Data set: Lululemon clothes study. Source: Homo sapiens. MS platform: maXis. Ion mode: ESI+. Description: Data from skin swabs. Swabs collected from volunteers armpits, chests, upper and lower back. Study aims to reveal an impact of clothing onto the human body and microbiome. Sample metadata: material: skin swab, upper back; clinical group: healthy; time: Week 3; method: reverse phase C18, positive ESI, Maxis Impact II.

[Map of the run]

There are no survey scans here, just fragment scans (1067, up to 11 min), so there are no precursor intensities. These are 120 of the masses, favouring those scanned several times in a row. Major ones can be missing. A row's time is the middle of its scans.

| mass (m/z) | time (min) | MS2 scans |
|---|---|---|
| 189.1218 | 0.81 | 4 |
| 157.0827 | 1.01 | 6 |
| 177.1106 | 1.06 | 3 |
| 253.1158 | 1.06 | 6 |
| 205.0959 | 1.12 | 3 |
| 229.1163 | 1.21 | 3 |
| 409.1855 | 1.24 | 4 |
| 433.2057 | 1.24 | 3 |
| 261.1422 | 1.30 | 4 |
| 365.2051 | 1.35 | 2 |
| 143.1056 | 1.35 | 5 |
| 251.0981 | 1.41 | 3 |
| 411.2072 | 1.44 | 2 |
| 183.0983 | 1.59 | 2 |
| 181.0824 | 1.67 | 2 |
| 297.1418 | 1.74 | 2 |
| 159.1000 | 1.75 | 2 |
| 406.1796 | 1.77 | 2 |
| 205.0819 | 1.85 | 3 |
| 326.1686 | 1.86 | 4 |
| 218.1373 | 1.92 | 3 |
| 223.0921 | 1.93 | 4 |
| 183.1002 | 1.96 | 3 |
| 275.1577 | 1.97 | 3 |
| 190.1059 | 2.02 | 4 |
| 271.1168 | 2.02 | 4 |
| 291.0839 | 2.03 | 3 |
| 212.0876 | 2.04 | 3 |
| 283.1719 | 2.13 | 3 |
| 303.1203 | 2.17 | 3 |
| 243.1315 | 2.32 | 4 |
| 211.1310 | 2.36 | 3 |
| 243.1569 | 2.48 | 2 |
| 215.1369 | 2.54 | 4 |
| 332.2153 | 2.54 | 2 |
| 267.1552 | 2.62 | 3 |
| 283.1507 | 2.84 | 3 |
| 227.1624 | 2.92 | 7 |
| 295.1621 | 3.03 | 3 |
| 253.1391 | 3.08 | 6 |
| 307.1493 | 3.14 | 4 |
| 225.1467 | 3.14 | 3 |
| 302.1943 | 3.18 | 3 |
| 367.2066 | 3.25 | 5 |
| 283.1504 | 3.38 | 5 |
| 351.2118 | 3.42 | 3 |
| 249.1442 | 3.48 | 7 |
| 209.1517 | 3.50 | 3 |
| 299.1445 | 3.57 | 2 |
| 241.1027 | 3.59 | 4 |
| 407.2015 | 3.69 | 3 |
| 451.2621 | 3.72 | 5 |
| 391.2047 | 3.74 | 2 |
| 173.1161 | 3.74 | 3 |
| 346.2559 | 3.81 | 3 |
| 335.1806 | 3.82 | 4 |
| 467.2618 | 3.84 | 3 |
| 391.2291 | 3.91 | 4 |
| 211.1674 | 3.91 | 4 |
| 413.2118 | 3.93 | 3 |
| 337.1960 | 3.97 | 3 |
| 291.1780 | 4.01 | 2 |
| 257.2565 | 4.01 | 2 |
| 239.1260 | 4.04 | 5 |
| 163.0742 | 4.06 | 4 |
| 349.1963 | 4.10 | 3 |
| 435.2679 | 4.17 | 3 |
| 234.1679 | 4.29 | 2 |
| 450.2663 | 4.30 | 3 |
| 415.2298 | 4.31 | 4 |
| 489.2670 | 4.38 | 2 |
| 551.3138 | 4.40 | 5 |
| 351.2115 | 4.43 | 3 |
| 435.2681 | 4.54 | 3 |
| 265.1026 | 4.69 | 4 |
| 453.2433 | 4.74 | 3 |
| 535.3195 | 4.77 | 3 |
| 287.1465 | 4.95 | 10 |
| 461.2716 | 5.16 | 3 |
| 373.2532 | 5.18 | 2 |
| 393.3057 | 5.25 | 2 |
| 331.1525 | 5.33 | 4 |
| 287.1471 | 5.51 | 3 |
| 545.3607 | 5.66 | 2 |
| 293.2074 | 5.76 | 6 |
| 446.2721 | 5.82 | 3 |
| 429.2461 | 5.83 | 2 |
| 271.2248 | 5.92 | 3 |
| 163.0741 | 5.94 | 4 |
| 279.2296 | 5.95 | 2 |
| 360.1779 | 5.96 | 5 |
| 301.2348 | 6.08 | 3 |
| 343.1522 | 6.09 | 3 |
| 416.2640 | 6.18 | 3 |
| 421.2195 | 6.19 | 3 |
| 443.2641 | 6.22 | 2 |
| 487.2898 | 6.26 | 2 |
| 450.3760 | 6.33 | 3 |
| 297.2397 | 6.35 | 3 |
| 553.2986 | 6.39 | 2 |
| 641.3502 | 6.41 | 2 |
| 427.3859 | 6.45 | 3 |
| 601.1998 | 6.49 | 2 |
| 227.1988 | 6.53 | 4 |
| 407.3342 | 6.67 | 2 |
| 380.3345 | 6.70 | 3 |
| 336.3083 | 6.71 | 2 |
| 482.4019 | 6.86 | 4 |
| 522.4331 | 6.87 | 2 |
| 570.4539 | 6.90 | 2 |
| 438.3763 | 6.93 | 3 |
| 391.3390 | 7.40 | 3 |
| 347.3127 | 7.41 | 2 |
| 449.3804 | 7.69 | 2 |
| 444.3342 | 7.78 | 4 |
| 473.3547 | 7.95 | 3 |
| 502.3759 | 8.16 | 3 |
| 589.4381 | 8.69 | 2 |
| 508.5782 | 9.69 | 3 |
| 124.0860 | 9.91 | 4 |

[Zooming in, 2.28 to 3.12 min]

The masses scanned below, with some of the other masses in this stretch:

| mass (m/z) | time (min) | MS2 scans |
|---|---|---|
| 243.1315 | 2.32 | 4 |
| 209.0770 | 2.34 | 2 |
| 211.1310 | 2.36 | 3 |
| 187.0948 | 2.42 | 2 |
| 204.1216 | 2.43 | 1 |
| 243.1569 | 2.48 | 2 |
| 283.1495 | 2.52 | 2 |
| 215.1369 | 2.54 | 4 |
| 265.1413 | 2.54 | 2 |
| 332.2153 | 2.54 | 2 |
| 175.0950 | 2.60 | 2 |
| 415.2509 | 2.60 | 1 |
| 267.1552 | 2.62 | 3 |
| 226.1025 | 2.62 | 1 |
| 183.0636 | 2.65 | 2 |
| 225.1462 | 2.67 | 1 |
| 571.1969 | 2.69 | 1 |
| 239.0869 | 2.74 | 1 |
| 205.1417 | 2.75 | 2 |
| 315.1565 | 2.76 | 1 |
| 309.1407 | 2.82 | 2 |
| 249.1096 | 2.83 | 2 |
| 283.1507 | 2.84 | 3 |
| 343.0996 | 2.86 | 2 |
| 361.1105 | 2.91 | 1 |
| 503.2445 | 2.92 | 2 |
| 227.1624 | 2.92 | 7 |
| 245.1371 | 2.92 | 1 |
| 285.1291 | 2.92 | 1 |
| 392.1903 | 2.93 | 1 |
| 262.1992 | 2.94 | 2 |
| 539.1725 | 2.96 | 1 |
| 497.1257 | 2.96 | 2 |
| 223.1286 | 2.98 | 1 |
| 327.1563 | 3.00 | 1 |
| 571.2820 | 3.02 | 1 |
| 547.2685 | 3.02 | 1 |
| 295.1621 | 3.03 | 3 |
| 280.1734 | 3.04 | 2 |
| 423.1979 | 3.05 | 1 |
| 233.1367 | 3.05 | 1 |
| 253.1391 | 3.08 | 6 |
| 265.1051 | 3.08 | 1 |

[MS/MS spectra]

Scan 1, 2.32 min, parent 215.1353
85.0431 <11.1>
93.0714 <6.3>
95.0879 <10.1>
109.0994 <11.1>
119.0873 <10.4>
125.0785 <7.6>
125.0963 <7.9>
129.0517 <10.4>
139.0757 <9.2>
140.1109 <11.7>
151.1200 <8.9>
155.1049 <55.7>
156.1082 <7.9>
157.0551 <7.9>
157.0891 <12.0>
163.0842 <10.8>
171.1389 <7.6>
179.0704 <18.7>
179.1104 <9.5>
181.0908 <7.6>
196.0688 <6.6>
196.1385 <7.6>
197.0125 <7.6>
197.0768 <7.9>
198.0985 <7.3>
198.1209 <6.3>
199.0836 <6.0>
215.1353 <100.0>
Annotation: Precursor loses CH2O2 + H2O to 151.1200.

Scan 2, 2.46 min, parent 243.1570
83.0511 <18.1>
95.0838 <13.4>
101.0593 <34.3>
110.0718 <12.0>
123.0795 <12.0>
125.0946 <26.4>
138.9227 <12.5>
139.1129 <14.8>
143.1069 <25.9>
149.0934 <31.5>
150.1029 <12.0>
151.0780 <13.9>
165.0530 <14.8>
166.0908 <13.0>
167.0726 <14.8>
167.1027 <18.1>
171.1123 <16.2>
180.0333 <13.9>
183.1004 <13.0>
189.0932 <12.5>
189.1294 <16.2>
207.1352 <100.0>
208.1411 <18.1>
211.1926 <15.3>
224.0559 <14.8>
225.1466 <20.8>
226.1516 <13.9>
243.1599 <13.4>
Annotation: Tentative composition C13H23O4+. A better scan would help confirm this.

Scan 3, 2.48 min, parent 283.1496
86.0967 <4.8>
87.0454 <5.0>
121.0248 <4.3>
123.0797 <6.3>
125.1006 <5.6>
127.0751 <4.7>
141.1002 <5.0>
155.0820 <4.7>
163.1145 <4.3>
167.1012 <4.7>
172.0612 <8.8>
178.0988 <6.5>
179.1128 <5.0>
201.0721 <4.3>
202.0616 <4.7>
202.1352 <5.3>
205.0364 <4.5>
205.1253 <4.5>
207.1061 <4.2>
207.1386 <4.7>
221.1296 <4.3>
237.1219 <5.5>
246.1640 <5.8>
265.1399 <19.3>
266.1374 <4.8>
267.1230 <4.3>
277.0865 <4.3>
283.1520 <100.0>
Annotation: Precursor loses H2O to 265.1399. Small ions: 87.0454 C4H7O2+, 86.0967 C5H12N+. Commonly read as 86.0967 (leucine or isoleucine immonium), though other structures fit.

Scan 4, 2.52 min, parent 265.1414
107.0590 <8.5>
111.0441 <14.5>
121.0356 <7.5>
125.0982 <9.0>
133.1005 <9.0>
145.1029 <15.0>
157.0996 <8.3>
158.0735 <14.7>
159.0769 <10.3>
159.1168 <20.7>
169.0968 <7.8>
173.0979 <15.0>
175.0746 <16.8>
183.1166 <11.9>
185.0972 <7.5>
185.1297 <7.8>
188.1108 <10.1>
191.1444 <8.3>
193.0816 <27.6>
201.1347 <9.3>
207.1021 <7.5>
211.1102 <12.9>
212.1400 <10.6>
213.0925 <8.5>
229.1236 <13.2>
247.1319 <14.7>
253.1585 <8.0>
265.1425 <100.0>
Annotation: Tentative composition C15H21O4+. (p = 0.61).
Peaks:
- m/z 265.1425 precursor
- m/z 247.1319 C15H19O3+ (loss of H2O)
- m/z 229.1236 C15H17O2+ (loss of 2 H2O)
- m/z 213.0925 C14H13O2+
- m/z 211.1102 C15H15O+ (loss of 3 H2O)
- m/z 207.1021 C12H15O3+ (loss of C3H6O)
- m/z 191.1444 C13H19O+ (loss of C2H2O3)
- m/z 185.0972 C13H13O+
- m/z 183.1166 C14H15+
- m/z 175.0746 C11H11O2+ (loss of C4H10O2)
- m/z 173.0979 C12H13O+ (loss of C3H8O3)
- m/z 159.1168 C12H15+ (loss of C3H6O4)
- m/z 157.0996 C12H13+ (loss of C3H8O4)
- m/z 145.1029 C11H13+ (loss of C4H8O4)
- m/z 133.1005 C10H13+ (loss of C5H8O4)
- m/z 111.0441 C6H7O2+ (loss of C9H14O2)

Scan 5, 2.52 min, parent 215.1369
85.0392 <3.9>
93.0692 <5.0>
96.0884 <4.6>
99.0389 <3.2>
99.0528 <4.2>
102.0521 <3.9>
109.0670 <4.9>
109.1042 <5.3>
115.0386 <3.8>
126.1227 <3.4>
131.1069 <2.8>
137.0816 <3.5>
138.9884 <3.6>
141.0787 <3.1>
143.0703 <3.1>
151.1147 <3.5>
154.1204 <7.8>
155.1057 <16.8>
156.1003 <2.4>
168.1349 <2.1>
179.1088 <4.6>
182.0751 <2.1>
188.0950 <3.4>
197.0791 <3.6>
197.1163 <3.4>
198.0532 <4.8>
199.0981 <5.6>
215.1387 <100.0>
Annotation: Ion formula C10H19N2O3+; adduct and structure open. A better scan would help confirm this.

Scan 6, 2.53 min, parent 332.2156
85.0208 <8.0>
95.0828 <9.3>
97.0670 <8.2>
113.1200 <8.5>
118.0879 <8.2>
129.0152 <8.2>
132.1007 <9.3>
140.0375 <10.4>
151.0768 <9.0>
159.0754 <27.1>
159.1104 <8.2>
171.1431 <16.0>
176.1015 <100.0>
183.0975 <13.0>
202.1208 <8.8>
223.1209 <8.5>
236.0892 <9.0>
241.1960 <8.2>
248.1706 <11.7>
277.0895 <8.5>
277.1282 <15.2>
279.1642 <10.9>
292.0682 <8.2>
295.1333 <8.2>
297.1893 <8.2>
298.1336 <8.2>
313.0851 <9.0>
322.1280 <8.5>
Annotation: Tentative composition C15H30N3O5+. The call may need more than this one scan. (p = 0.55).
Peaks:
- m/z 183.0975 C5H15N2O5+ (loss of C10H15N)
- m/z 176.1015 C6H14N3O3+ (loss of C9H16O2)
- m/z 159.0754 C6H11N2O3+ (loss of C9H19NO2)
- m/z 151.0768 C9H11O2+
- m/z 132.1007 C6H14NO2+
- m/z 118.0879 C5H12NO2+

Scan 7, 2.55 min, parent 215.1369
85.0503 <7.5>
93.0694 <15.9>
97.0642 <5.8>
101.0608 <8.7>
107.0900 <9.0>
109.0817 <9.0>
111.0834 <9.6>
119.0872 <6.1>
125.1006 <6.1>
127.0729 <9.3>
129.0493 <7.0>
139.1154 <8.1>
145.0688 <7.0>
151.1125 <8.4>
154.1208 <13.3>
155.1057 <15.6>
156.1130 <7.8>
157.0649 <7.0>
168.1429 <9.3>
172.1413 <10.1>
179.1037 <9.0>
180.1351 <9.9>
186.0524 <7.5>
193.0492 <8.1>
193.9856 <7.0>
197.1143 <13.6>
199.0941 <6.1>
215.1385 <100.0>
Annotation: Ion formula C10H19N2O3+; adduct and structure open. A better scan would help confirm this.

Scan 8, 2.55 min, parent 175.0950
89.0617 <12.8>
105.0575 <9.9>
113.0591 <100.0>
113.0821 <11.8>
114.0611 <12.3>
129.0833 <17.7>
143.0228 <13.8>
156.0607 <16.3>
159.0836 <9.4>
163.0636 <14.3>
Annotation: Likely formula C8H14O4 ([M+H]+, ion C8H15O4+). A better scan would help confirm this. (p = 0.84).
Peaks:
- m/z 113.0591 C6H9O2+ (loss of C2H6O2)
- m/z 89.0617 C4H9O2+ (loss of C4H6O2)
Candidates for C8H14O4 [M+H]+, with the chance of each:
- Suberic acid, O=C(O)CCCCCCC(=O)O (0.21)
- 5-hydroxy-3,6-dimethyloxane-2-carboxylic acid, CC1CC(O)C(C)OC1C(=O)O (0.03)
- not listed (0.76)

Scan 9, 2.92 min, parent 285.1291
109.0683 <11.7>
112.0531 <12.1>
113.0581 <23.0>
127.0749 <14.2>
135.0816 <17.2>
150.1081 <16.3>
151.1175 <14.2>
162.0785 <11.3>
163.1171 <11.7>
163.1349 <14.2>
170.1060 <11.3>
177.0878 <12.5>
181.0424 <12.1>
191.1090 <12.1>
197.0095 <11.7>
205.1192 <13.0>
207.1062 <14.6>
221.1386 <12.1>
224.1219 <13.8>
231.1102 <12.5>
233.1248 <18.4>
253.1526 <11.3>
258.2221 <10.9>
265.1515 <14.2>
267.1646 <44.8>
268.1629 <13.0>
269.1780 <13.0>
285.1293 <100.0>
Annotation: Ion formula C12H22NaO6+; adduct and structure open. This ion alone may not settle the call.

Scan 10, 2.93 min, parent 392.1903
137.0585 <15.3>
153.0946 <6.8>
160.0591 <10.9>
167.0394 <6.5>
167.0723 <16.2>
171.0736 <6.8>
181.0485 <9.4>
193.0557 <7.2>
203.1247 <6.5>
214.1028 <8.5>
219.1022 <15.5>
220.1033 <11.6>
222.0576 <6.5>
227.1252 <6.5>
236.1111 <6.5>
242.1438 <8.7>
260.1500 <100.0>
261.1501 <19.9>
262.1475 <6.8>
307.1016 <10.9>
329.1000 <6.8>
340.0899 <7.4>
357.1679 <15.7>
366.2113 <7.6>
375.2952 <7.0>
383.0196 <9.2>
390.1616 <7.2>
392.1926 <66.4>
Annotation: Likely formula C18H25N5O5 ([M+H]+, ion C18H26N5O5+). A better scan would help confirm this. (p = 0.90).
Peaks:
- m/z 392.1926 precursor
- m/z 307.1016 C13H15N4O5+ (loss of C5H11N)
- m/z 242.1438 C6H20N5O5+ (loss of C12H6)
- m/z 220.1033 C6H14N5O4+ (loss of C12H12O)
- m/z 219.1022 C13H15O3+ (loss of C5H11N5O2)
- m/z 193.0557 C4H9N4O5+ (loss of C14H17N)
- m/z 181.0485 C9H9O4+
Candidates for C18H25N5O5 [M+H]+, with the chance of each:
- CCCCCC(O)c1cnc2c3ncn(C4OC(CO)C(O)C4O)c3ncn12 (in silico) (0.16)
- CCCCCC(O)C#Cc1nc(N)c2ncn(C3OC(CO)C(O)C3O)c2n1 (0.09)
- not listed (0.75)

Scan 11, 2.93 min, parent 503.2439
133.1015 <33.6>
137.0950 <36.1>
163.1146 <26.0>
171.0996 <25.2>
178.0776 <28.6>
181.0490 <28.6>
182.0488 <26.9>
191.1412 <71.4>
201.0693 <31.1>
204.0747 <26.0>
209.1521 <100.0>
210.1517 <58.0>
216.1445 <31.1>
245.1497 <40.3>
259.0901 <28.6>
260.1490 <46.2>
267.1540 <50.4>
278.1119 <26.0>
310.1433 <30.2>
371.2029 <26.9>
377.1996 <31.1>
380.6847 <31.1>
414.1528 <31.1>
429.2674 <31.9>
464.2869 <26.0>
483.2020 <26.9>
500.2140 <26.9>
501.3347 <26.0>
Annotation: Ion formula C24H39O11+; adduct and structure open. A better scan would help confirm this.

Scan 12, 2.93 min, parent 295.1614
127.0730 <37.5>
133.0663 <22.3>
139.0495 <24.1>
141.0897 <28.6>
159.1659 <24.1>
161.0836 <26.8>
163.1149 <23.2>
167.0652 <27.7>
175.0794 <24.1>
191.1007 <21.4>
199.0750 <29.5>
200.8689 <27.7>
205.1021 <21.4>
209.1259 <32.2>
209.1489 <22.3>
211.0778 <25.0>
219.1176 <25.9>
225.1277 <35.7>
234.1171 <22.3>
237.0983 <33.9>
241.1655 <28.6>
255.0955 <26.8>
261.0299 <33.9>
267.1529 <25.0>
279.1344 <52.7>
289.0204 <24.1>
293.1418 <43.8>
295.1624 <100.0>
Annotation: Tentative composition C15H23N2O4+. A better scan would help confirm this. Much of the strong signal is not assigned to this ion.

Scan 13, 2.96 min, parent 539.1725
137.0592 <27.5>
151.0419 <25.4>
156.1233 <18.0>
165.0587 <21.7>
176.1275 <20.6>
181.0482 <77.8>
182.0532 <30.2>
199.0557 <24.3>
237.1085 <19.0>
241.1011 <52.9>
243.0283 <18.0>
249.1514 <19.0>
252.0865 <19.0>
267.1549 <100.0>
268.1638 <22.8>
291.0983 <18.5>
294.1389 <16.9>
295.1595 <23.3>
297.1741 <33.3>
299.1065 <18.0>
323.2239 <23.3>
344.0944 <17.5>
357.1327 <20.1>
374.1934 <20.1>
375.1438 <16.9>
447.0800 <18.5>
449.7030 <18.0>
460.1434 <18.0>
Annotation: Ranked ion formulas (unconfirmed): C20H31N2O15+ 0.13.

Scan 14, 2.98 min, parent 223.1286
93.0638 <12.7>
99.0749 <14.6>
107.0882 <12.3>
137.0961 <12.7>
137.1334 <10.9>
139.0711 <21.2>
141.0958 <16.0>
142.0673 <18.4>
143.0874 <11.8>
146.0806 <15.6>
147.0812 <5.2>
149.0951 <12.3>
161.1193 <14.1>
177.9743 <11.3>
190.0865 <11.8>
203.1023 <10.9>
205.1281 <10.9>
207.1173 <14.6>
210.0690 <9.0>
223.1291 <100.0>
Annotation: Small ions: 146.0806 C6H12NO3+, 137.1334 C10H17+.

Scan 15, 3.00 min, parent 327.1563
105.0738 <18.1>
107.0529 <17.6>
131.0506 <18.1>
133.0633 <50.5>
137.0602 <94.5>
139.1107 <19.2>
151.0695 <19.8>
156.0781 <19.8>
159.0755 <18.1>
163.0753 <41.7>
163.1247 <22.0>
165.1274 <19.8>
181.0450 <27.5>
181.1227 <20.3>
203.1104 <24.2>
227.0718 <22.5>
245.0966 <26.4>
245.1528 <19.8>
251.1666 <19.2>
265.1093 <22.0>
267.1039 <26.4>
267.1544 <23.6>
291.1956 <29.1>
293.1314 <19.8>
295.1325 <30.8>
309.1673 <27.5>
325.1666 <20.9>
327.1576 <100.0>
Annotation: Tentative composition C20H23O4+. (p = 0.86).
Peaks:
- m/z 327.1576 precursor
- m/z 295.1325 C19H19O3+ (loss of CH4O)
- m/z 267.1039 C17H15O3+ (loss of C3H8O)
- m/z 245.1528 C16H21O2+ (loss of C4H2O2)
- m/z 245.0966 C18H13O+
- m/z 227.0718 C14H11O3+ (loss of C6H12O)
- m/z 181.1227 C11H17O2+ (loss of C9H6O2)
- m/z 165.1274 C11H17O+ (loss of C9H6O3)
- m/z 163.0753 C10H11O2+ (loss of C10H12O2)
- m/z 139.1107 C9H15O+ (loss of C11H8O3)
- m/z 137.0602 C8H9O2+ (loss of C12H14O2)
- m/z 133.0633 C9H9O+ (loss of C11H14O3)
- m/z 131.0506 C9H7O+ (loss of C11H16O3)
Candidates for C20H26O6 [M+H-2H2O]+, with the chance of each:
- Secoisolariciresinol, COc1cc(CC(CO)C(CO)Cc2ccc(O)c(OC)c2)ccc1O (0.22)
- not listed (0.78)

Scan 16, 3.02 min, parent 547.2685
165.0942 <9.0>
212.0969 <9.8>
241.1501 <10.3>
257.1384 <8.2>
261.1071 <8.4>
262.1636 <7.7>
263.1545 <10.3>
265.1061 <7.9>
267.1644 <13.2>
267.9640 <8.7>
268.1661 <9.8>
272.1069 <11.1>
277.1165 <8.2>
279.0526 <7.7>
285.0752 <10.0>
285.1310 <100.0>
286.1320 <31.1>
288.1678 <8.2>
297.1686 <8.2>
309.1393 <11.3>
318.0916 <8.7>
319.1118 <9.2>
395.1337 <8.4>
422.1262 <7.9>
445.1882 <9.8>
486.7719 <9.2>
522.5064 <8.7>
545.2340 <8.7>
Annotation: A weak lead: MG 9:1;O2, C12H22O6, [2M+Na]+. This ion alone may not settle the call. (p = 0.56)

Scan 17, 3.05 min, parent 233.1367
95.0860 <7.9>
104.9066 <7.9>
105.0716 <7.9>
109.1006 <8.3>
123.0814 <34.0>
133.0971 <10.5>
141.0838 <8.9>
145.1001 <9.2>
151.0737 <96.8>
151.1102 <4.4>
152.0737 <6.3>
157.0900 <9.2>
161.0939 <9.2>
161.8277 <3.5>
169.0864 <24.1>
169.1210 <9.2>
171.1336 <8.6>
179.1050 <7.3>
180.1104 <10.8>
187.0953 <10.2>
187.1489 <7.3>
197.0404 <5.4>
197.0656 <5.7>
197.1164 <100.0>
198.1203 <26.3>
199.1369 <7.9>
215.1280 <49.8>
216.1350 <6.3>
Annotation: Likely formula C11H20O5 ([M+H]+, ion C11H21O5+). (p = 0.78).
Peaks:
- m/z 215.1280 C11H19O4+ (loss of H2O)
- m/z 197.1164 C11H17O3+ (loss of 2 H2O)
- m/z 187.0953 C9H15O4+ (loss of C2H6O)
- m/z 179.1050 C11H15O2+ (loss of 3 H2O)
- m/z 169.1210 C10H17O2+ (loss of CH2O2 + H2O)
- m/z 169.0864 C9H13O3+
- m/z 151.1102 C10H15O+
- m/z 151.0737 C9H11O2+
- m/z 123.0814 C8H11O+
- m/z 109.1006 C8H13+ (loss of C3H8O5)
- m/z 105.0716 C8H9+
- m/z 95.0860 C7H11+ (loss of C4H10O5)

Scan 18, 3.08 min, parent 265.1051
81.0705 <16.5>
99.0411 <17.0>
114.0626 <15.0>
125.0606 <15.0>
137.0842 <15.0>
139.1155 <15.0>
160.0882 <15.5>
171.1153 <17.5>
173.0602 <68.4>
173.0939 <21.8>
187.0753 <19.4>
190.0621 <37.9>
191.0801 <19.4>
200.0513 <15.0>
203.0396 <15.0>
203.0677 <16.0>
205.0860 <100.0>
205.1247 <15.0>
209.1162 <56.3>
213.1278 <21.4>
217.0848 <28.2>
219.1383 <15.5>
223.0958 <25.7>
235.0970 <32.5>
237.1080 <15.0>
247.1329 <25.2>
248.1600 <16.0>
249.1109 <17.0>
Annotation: Ion formula C14H17O5+; adduct and structure open. A better scan would help confirm this. (p = 0.90).
Peaks:
- m/z 235.0970 C13H15O4+ (loss of CH2O)
- m/z 223.0958 C12H15O4+ (loss of C2H2O)
- m/z 217.0848 C13H13O3+ (loss of CH4O2)
- m/z 209.1162 C12H17O3+ (loss of C2O2)
- m/z 205.0860 C12H13O3+ (loss of C2H4O2)
- m/z 187.0753 C12H11O2+ (loss of C2H6O3)
- m/z 173.0602 C11H9O2+ (loss of C3H8O3)
- m/z 125.0606 C7H9O2+ (loss of C7H8O3)
- m/z 81.0705 C6H9+ (loss of C8H8O5)

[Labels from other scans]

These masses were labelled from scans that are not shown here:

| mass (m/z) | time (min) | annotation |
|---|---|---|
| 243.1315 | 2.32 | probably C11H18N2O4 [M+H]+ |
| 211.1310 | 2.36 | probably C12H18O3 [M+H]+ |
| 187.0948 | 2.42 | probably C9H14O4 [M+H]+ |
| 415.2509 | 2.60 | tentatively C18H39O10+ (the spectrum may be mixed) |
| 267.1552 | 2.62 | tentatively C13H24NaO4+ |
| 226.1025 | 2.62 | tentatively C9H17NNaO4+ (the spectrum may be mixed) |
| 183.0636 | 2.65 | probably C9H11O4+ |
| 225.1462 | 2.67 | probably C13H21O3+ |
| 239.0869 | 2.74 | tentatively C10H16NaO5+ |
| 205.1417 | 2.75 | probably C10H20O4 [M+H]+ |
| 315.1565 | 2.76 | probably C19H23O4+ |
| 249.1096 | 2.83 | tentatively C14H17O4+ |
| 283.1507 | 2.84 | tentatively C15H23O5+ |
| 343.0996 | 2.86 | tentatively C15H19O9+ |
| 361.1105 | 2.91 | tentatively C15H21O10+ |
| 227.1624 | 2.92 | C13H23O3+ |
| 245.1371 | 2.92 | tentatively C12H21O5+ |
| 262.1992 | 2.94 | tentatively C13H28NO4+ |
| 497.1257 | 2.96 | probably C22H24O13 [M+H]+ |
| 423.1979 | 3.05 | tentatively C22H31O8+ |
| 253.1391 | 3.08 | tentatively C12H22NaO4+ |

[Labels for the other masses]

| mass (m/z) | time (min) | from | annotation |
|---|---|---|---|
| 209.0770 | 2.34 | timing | probably [M+Na]+ of the molecule that gives 187.0948 (C9H14O4) |
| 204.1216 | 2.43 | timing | probably [M+NH4]+ of the molecule that gives 187.0948 (C9H14O4) |
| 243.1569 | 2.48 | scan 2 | tentatively C13H23O4+ |
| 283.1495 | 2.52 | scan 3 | no label |
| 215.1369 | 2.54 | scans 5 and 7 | probably C10H19N2O3+ |
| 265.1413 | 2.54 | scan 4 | tentatively C15H21O4+ |
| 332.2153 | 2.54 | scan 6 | tentatively C15H30N3O5+ |
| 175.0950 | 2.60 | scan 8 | probably C8H14O4 [M+H]+ |
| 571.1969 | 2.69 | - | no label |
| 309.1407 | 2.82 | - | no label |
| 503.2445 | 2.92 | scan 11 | probably C24H39O11+ |
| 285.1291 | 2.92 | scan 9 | probably C12H22NaO6+ |
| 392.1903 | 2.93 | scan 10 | probably C18H25N5O5 [M+H]+ |
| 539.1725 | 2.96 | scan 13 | no label |
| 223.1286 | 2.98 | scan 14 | no label |
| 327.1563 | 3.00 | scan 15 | tentatively C20H23O4+ |
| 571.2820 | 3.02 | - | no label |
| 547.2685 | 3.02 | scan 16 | tentatively MG 9:1;O2, C12H22O6 [2M+Na]+ |
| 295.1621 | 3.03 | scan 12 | tentatively C15H23N2O4+ (the spectrum may be mixed) |
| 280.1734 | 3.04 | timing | probably [M+NH4]+ of the molecule that gives 547.2685 (tentatively MG 9:1;O2) |
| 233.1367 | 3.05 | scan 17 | probably C11H20O5 [M+H]+ |
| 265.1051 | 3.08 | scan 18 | probably C14H17O5+ |

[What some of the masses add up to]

- At 2.42 min, 3 masses probably come from one molecule, C9H14O4: 187.0948 [M+H]+, 209.0770 [M+Na]+ and 204.1216 [M+NH4]+.
- At 3.02 min, 2 masses probably come from one molecule, tentatively MG 9:1;O2 (C12H22O6): 547.2685 [2M+Na]+ and 280.1734 [M+NH4]+.